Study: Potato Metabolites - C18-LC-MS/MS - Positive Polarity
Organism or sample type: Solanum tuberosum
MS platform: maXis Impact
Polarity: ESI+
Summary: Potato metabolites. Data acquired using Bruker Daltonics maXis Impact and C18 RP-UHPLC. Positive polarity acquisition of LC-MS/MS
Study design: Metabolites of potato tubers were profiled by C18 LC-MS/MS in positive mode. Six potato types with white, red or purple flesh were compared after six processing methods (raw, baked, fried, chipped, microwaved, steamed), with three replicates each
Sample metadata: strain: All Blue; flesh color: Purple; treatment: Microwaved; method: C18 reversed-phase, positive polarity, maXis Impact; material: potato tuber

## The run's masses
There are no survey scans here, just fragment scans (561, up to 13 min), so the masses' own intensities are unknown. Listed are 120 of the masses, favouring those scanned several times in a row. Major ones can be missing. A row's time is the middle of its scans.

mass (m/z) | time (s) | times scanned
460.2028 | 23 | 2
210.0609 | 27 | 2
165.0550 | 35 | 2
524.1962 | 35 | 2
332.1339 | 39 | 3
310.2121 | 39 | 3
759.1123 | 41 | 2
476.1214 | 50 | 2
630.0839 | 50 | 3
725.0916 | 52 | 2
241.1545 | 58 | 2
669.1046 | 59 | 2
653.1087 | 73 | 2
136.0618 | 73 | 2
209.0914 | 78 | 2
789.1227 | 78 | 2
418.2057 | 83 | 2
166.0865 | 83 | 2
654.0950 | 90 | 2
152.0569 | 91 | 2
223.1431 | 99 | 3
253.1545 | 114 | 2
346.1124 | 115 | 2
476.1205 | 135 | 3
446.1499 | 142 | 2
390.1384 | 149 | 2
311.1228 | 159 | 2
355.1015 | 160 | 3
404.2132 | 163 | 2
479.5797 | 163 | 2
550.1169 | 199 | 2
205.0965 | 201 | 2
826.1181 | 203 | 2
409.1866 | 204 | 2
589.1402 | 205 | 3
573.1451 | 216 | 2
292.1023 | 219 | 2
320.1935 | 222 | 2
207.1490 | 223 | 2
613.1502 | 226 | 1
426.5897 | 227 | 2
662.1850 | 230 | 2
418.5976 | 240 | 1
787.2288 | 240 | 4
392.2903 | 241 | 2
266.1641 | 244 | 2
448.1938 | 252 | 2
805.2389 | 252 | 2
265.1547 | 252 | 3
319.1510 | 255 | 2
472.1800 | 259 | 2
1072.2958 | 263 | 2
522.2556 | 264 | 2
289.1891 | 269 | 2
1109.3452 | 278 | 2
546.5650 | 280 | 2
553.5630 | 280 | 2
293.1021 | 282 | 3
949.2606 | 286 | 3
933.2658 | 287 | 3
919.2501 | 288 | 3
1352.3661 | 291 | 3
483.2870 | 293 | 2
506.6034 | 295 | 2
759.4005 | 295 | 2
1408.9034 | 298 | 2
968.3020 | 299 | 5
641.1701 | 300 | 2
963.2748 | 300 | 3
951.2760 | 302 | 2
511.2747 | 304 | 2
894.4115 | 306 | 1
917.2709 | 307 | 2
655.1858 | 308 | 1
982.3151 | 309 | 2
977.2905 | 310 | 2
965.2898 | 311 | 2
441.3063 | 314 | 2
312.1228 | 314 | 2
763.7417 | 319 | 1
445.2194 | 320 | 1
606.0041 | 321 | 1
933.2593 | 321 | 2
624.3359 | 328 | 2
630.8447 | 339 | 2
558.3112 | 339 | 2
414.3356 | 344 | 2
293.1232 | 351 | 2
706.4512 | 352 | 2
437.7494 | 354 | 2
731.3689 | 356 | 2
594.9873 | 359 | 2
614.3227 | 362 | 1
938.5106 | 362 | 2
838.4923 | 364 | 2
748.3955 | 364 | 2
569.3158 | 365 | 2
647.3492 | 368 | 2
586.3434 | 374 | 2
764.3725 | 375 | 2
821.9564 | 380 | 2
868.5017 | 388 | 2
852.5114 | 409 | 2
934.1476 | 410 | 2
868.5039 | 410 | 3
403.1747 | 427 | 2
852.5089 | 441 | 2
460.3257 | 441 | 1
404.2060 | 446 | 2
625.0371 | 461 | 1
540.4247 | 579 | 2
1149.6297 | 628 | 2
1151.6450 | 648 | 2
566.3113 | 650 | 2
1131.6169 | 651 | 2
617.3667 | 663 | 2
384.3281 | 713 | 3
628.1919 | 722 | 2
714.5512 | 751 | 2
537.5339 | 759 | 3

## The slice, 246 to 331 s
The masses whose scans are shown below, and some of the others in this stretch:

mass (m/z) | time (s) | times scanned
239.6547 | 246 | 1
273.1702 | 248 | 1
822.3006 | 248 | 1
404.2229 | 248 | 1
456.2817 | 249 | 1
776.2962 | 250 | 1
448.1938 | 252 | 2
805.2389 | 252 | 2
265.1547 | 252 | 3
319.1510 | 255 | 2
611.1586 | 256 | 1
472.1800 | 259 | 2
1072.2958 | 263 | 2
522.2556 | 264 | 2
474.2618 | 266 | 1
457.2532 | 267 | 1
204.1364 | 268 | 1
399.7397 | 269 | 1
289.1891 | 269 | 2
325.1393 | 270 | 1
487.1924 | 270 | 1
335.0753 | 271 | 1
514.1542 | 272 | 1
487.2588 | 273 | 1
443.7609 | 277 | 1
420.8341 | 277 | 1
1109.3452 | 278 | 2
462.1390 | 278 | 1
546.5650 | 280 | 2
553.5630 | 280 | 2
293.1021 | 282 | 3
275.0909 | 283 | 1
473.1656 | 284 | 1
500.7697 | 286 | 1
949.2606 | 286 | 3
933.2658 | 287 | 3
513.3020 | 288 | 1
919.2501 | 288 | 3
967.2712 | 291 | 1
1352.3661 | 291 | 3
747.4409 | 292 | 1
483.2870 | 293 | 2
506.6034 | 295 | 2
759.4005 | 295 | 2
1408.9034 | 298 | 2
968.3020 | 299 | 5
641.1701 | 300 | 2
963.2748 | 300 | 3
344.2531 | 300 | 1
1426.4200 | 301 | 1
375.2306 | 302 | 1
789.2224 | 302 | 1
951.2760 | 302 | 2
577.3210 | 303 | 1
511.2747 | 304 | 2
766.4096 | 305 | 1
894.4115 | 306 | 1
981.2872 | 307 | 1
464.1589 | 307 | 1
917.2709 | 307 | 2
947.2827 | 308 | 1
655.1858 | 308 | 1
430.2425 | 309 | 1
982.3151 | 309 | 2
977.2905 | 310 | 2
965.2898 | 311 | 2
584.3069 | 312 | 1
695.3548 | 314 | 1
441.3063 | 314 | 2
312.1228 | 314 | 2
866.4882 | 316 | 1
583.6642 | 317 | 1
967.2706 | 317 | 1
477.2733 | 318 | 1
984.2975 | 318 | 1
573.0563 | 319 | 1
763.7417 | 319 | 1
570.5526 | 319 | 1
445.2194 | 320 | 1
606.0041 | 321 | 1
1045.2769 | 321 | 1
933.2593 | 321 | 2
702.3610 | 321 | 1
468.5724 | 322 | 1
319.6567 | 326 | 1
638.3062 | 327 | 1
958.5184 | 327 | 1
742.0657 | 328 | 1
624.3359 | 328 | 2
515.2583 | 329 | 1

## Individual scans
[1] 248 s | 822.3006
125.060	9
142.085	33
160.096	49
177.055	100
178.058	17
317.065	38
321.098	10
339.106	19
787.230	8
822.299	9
Ion formula probably C35H52NO21+.
Peak assignments:
m/z 125.060 C7H9O2+
m/z 142.085 C7H12NO2+
m/z 160.096 C7H14NO3+
m/z 177.055 C10H9O3+
m/z 317.065 C16H13O7+
m/z 321.098 C16H17O7+
m/z 339.106 C16H19O8+
m/z 822.299 C35H52NO21+ precursor

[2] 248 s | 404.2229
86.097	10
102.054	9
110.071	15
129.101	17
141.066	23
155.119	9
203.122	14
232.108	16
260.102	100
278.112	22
Low-mass fragments fit 102.054 C4H8NO2+, 86.097 C5H12N+.

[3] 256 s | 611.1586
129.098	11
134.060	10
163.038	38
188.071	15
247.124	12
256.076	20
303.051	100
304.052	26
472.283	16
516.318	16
Ion formula probably C27H31O16+. Likely class: Flavonoids.
Peak assignments:
m/z 163.038 C9H7O3+
m/z 303.051 C15H11O7+

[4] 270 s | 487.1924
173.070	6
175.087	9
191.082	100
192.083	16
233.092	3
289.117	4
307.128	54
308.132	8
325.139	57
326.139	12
C21H31N2O11+; most likely C21H30N2O11 as [M+H]+. No structure assigned.
Peak assignments:
m/z 173.070 C10H9N2O+
m/z 175.087 C10H11N2O+
m/z 191.082 C10H11N2O2+
m/z 289.117 C15H17N2O4+
m/z 307.128 C15H19N2O5+
m/z 325.139 C15H21N2O6+
m/z 326.139 C19H20NO4+

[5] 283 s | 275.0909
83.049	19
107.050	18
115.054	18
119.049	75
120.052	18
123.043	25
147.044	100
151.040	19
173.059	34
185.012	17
The ion is C15H15O5+.
Peak assignments:
m/z 83.049 C5H7O+
m/z 107.050 C7H7O+
m/z 115.054 C9H7+
m/z 119.049 C8H7O+
m/z 123.043 C7H7O2+
m/z 147.044 C9H7O2+
m/z 151.040 C8H7O3+
m/z 173.059 C11H9O2+

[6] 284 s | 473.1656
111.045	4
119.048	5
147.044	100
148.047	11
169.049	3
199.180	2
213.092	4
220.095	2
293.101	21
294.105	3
C21H29O12+; most likely C21H28O12 as [M+H]+. No structure assigned.
Chance of each structure for C21H28O12 [M+H]+:
CC1OC(OCC2OC(O)C(O)C(O)C2O)C(O)C(O)C1OC(=O)C=Cc1ccc(O)cc1 (in silico) 10%
CC1OC(OCC2OC(O)C(O)C(O)C2O)C(OC(=O)C=Cc2ccc(O)cc2)C(O)C1O (in silico) 5%
none of these 85%
Peak assignments:
m/z 111.045 C6H7O2+
m/z 119.048 C8H7O+
m/z 147.044 C9H7O2+
m/z 293.101 C15H17O6+

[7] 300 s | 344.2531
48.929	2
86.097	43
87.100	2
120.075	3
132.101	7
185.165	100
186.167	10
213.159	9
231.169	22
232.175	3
C17H34N3O4+; most likely C17H33N3O4 as [M+H]+. No structure assigned. Likely class: Polypeptides.
Peak assignments:
m/z 86.097 C5H12N+
m/z 185.165 C10H21N2O+
m/z 213.159 C11H21N2O2+
m/z 231.169 C11H23N2O3+

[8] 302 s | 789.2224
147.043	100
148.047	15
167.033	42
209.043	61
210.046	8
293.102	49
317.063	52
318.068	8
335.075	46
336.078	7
C37H41O19+; most likely C37H40O19 as [M+H]+. No structure assigned. Likely class: Flavonoids.
Peak assignments:
m/z 147.043 C9H7O2+
m/z 167.033 C8H7O4+
m/z 209.043 C10H9O5+
m/z 293.102 C15H17O6+
m/z 317.063 C16H13O7+
m/z 335.075 C16H15O8+

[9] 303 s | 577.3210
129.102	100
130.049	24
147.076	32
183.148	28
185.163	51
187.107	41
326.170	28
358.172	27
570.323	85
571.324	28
No annotation.

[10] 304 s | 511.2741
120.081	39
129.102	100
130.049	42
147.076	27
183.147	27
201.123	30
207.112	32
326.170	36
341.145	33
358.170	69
Low-mass fragments fit 147.076 C5H11N2O3+, 120.081 C8H10N+. Commonly read as 120.081 (phenylalanine immonium), though other structures fit.

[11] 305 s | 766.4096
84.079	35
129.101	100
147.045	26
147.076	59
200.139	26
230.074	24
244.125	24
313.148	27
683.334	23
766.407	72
No confident match or formula.

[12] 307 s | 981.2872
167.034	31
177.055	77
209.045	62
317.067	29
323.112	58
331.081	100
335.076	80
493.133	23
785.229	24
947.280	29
Ion formula probably C44H53O25+.
Peak assignments:
m/z 167.034 C8H7O4+
m/z 177.055 C10H9O3+
m/z 209.045 C10H9O5+
m/z 317.067 C16H13O7+
m/z 323.112 C16H19O7+
m/z 331.081 C17H15O7+
m/z 335.076 C16H15O8+
m/z 493.133 C23H25O12+

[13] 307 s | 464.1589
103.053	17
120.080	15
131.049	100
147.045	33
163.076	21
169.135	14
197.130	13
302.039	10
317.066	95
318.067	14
Low-mass fragments fit 169.135 C9H17N2O+.

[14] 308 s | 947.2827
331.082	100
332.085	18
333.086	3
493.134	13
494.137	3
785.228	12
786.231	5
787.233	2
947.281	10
Tentatively Malvidin-3-(p-coumaroyl)-rutinoside-5-glucoside, COc1cc(-c2[o+]c3cc(O)cc(OC4OC(CO)C(O)C(O)C4O)c3cc2OC2OC(COC3OC(C)C(OC(=O)C=Cc4ccc(O)cc4)C(O)C3O)C(O)C(O)C2O)cc(OC)c1O or a related isomer (C44H51O23, [M]+). Likely class: Flavonoids.
Peak assignments:
m/z 331.082 C17H15O7+
m/z 493.134 C23H25O12+
m/z 785.228 C38H41O18+
m/z 947.281 C44H51O23+ precursor

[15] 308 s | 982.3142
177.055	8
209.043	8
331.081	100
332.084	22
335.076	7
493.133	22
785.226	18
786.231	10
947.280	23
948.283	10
Ion formula probably C44H56NO24+. This ion alone may not settle the call.
Peak assignments:
m/z 177.055 C10H9O3+
m/z 209.043 C10H9O5+
m/z 331.081 C17H15O7+
m/z 335.076 C16H15O8+
m/z 493.133 C23H25O12+
m/z 785.226 C38H41O18+
m/z 786.231 C30H44NO23+
m/z 947.280 C44H51O23+ loss of H2O + NH3

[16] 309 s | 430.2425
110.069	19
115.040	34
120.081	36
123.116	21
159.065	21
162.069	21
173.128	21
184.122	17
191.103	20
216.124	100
Low-mass fragments fit 120.081 C8H10N+. Commonly read as 120.081 (phenylalanine immonium), though other structures fit.

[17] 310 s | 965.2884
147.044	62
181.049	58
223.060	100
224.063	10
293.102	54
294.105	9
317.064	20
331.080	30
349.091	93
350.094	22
C44H53O24+; most likely C44H52O24 as [M+H]+. No structure assigned.
Peak assignments:
m/z 147.044 C9H7O2+
m/z 181.049 C9H9O4+
m/z 223.060 C11H11O5+
m/z 293.102 C15H17O6+
m/z 317.064 C16H13O7+
m/z 331.080 C17H15O7+
m/z 349.091 C17H17O8+

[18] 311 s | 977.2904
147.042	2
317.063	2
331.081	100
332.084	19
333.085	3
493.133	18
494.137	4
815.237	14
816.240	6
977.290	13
Tentatively COc1cc(C=CC(=O)OC2C(C)OC(OCC3OC(Oc4cc5c(OC6OC(CO)C(O)C(O)C6O)cc(O)cc5[o+]c4-c4cc(OC)c(O)c(OC)c4)C(O)C(O)C3O)C(O)C2O)ccc1O or a related isomer (C45H53O24, [M]+).
Peak assignments:
m/z 331.081 C17H15O7+
m/z 493.133 C23H25O12+
m/z 815.237 C39H43O19+
m/z 977.290 C45H53O24+ precursor

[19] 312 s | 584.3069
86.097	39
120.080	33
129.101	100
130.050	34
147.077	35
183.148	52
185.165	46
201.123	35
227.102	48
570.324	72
Low-mass fragments fit 130.050 C5H8NO3+, 86.097 C5H12N+. Commonly read as 86.097 (leucine or isoleucine immonium), though other structures fit.

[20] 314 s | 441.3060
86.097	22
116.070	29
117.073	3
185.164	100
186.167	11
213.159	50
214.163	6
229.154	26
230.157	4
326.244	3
C22H41N4O5+; most likely C22H40N4O5 as [M+H]+. No structure assigned.
Peak assignments:
m/z 86.097 C5H12N+
m/z 116.070 C5H10NO2+
m/z 185.164 C10H21N2O+
m/z 213.159 C11H21N2O2+
m/z 229.154 C11H21N2O3+

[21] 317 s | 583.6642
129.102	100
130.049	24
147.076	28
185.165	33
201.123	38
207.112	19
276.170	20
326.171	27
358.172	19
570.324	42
Low-mass fragments fit 147.076 C5H11N2O3+.

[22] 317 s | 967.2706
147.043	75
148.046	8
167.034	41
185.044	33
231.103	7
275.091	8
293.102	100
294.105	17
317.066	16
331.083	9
Ion formula probably C43H51O25+. This spectrum alone may not be enough to confirm it.
Peak assignments:
m/z 147.043 C9H7O2+
m/z 167.034 C8H7O4+
m/z 185.044 C8H9O5+
m/z 231.103 C14H15O3+
m/z 275.091 C15H15O5+
m/z 293.102 C15H17O6+
m/z 317.066 C16H13O7+
m/z 331.083 C17H15O7+

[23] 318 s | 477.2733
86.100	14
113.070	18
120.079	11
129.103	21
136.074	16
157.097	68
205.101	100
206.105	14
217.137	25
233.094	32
C21H41N4O6S+; most likely C21H40N4O6S as [M+H]+. No structure assigned. Likely class: Carboxylic acids and derivatives.
Peak assignments:
m/z 113.070 C5H9N2O+
m/z 136.074 C6H8N4+•
m/z 157.097 C7H13N2O2+
m/z 217.137 C10H21N2OS+
m/z 233.094 C9H17N2O3S+

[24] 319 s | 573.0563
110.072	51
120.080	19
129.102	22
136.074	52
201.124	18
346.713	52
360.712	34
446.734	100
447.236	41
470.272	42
No annotation.

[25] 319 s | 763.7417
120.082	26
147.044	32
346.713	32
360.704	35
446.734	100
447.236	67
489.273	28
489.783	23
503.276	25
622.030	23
Low-mass fragments fit 120.082 C8H10N+. Commonly read as 120.082 (phenylalanine immonium), though other structures fit.

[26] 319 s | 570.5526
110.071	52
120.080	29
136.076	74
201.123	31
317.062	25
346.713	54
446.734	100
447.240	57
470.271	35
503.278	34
Low-mass fragments fit 120.080 C8H10N+. Commonly read as 120.080 (phenylalanine immonium), though other structures fit.

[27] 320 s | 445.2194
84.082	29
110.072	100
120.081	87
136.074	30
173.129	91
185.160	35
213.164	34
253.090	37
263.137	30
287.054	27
Low-mass fragments fit 120.081 C8H10N+, 84.082 C5H10N+. Commonly read as 120.081 (phenylalanine immonium), 84.082 (lysine or pipecolate immonium), though other structures fit.

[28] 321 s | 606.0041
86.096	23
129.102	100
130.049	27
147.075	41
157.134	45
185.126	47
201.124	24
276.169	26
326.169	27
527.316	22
Low-mass fragments fit 86.096 C5H12N+. Commonly read as 86.096 (leucine or isoleucine immonium), though other structures fit.

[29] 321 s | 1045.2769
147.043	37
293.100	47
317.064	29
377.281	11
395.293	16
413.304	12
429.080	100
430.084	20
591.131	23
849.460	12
The ion is C48H53O26+.
Peak assignments:
m/z 147.043 C9H7O2+
m/z 293.100 C15H17O6+
m/z 317.064 C16H13O7+
m/z 377.281 C27H37O+
m/z 395.293 C27H39O2+
m/z 413.304 C27H41O3+
m/z 429.080 C21H17O10+

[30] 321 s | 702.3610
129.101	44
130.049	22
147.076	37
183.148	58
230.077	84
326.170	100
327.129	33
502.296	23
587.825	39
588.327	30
Low-mass fragments fit 147.076 C5H11N2O3+, 130.049 C5H8NO3+.

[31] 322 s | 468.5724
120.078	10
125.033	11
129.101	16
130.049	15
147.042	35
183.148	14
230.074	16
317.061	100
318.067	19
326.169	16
Unknown.

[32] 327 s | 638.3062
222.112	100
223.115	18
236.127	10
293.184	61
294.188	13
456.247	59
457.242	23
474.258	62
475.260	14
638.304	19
Tentatively O=C(CCc1ccc(O)c(O)c1)NCCCCN(CCCNC(=O)CCc1ccc(O)c(O)c1)C(=O)CCc1ccc(O)c(O)c1 (C34H43N3O9, [M+H]+).
Chance of each structure for C34H43N3O9 [M+H]+:
O=C(CCc1ccc(O)c(O)c1)NCCCCN(CCCNC(=O)CCc1ccc(O)c(O)c1)C(=O)CCc1ccc(O)c(O)c1 58%
none of these 42%
Peak assignments:
m/z 222.112 C12H16NO3+
m/z 236.127 C13H18NO3+
m/z 293.184 C16H25N2O3+
m/z 456.247 C25H34N3O5+
m/z 457.242 C23H37O9+
m/z 474.258 C25H36N3O6+
m/z 638.304 C34H44N3O9+ precursor

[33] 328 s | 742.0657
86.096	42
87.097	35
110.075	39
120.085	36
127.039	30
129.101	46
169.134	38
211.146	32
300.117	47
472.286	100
Low-mass fragments fit 169.134 C9H17N2O+, 86.096 C5H12N+. Commonly read as 86.096 (leucine or isoleucine immonium), though other structures fit.

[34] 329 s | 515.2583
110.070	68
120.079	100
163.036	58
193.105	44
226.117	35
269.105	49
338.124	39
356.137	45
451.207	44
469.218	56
Mass differences fit C2H6O to 469.218.

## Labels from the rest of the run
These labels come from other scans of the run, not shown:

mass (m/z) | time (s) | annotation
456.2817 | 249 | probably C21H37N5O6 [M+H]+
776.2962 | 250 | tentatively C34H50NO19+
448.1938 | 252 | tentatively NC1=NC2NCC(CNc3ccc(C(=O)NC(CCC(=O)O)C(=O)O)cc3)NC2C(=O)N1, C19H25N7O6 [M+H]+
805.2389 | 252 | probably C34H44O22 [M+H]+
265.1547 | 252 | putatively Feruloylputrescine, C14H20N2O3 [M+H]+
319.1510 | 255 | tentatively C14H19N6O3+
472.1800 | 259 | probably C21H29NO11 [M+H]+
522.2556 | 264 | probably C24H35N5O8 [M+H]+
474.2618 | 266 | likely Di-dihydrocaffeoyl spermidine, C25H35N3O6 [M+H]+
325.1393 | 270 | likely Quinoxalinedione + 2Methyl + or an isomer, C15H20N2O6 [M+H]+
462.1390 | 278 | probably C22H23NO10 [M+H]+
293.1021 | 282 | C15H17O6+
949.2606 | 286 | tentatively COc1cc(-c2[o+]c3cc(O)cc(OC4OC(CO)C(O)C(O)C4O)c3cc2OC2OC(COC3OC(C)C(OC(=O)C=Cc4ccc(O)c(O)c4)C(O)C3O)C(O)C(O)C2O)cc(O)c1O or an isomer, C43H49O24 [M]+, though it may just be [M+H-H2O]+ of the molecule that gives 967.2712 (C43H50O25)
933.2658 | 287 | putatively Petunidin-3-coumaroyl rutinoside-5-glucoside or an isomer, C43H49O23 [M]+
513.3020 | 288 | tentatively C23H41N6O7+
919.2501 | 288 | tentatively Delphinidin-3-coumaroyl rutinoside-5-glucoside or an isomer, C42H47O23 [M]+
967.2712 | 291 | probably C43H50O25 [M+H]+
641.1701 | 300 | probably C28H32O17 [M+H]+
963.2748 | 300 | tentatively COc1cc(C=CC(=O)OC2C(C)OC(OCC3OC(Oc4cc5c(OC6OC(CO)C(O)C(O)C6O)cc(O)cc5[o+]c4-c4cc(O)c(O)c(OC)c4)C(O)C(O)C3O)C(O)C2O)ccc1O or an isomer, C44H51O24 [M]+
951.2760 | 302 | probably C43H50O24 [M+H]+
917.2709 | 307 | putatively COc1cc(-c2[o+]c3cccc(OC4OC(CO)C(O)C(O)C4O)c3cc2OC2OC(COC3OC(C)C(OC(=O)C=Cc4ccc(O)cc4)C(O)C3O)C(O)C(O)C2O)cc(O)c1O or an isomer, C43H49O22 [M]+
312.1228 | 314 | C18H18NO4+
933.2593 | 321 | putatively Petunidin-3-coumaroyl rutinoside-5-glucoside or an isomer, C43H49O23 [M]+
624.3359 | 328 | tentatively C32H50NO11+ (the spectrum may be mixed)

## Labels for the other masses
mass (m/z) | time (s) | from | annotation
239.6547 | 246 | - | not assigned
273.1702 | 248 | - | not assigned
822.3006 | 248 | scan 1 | tentatively C35H52NO21+
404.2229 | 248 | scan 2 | not assigned
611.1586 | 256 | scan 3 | tentatively C27H31O16+
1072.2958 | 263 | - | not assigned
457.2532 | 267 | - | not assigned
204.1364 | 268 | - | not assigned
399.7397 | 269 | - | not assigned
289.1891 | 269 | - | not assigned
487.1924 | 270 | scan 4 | probably C21H30N2O11 [M+H]+
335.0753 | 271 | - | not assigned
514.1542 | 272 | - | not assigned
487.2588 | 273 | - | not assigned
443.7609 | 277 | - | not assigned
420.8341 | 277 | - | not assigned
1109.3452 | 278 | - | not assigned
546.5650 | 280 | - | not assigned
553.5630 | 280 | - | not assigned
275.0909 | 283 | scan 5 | C15H15O5+
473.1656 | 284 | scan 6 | probably C21H28O12 [M+H]+
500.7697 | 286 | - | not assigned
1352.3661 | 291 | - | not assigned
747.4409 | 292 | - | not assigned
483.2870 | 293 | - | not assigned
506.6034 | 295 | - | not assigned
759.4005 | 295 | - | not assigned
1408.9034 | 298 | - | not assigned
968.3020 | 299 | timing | probably [M+NH4]+ of the molecule that gives 951.2760 (C43H50O24)
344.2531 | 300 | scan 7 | probably C17H33N3O4 [M+H]+
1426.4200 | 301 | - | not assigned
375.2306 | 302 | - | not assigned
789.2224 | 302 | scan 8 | probably C37H40O19 [M+H]+
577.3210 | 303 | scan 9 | not assigned
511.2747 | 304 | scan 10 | not assigned
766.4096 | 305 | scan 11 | not assigned
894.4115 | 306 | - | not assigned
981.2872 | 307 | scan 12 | tentatively C44H53O25+
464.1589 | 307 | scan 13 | not assigned
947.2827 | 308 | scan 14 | tentatively Malvidin-3-(p-coumaroyl)-rutinoside-5-glucoside or an isomer, C44H51O23 [M]+
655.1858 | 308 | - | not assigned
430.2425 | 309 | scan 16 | not assigned
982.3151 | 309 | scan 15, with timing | probably [M+NH4]+ of the molecule that gives 965.2898 (C44H52O24)
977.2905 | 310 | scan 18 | tentatively COc1cc(C=CC(=O)OC2C(C)OC(OCC3OC(Oc4cc5c(OC6OC(CO)C(O)C(O)C6O)cc(O)cc5[o+]c4-c4cc(OC)c(O)c(OC)c4)C(O)C(O)C3O)C(O)C2O)ccc1O or an isomer, C45H53O24 [M]+
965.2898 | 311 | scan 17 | probably C44H52O24 [M+H]+
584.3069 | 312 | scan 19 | not assigned
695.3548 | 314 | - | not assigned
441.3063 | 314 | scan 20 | probably C22H40N4O5 [M+H]+
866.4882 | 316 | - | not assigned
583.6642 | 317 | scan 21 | not assigned
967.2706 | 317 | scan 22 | tentatively C43H51O25+
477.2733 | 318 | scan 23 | probably C21H40N4O6S [M+H]+
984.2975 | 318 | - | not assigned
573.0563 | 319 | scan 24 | not assigned
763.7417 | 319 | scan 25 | not assigned
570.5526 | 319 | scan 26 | not assigned
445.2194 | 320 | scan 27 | not assigned
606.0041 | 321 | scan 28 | not assigned
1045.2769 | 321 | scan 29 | C48H53O26+
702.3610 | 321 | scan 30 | not assigned
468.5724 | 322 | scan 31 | not assigned
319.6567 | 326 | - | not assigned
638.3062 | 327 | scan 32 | tentatively O=C(CCc1ccc(O)c(O)c1)NCCCCN(CCCNC(=O)CCc1ccc(O)c(O)c1)C(=O)CCc1ccc(O)c(O)c1, C34H43N3O9 [M+H]+
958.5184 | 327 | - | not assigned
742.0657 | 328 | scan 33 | not assigned
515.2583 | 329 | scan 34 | not assigned

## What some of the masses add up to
- At 302 s, 2 masses probably come from one molecule, C43H50O24: 951.2760 [M+H]+ and 968.3020 [M+NH4]+.
- At 311 s, 2 masses probably come from one molecule, C44H52O24: 965.2898 [M+H]+ and 982.3151 [M+NH4]+.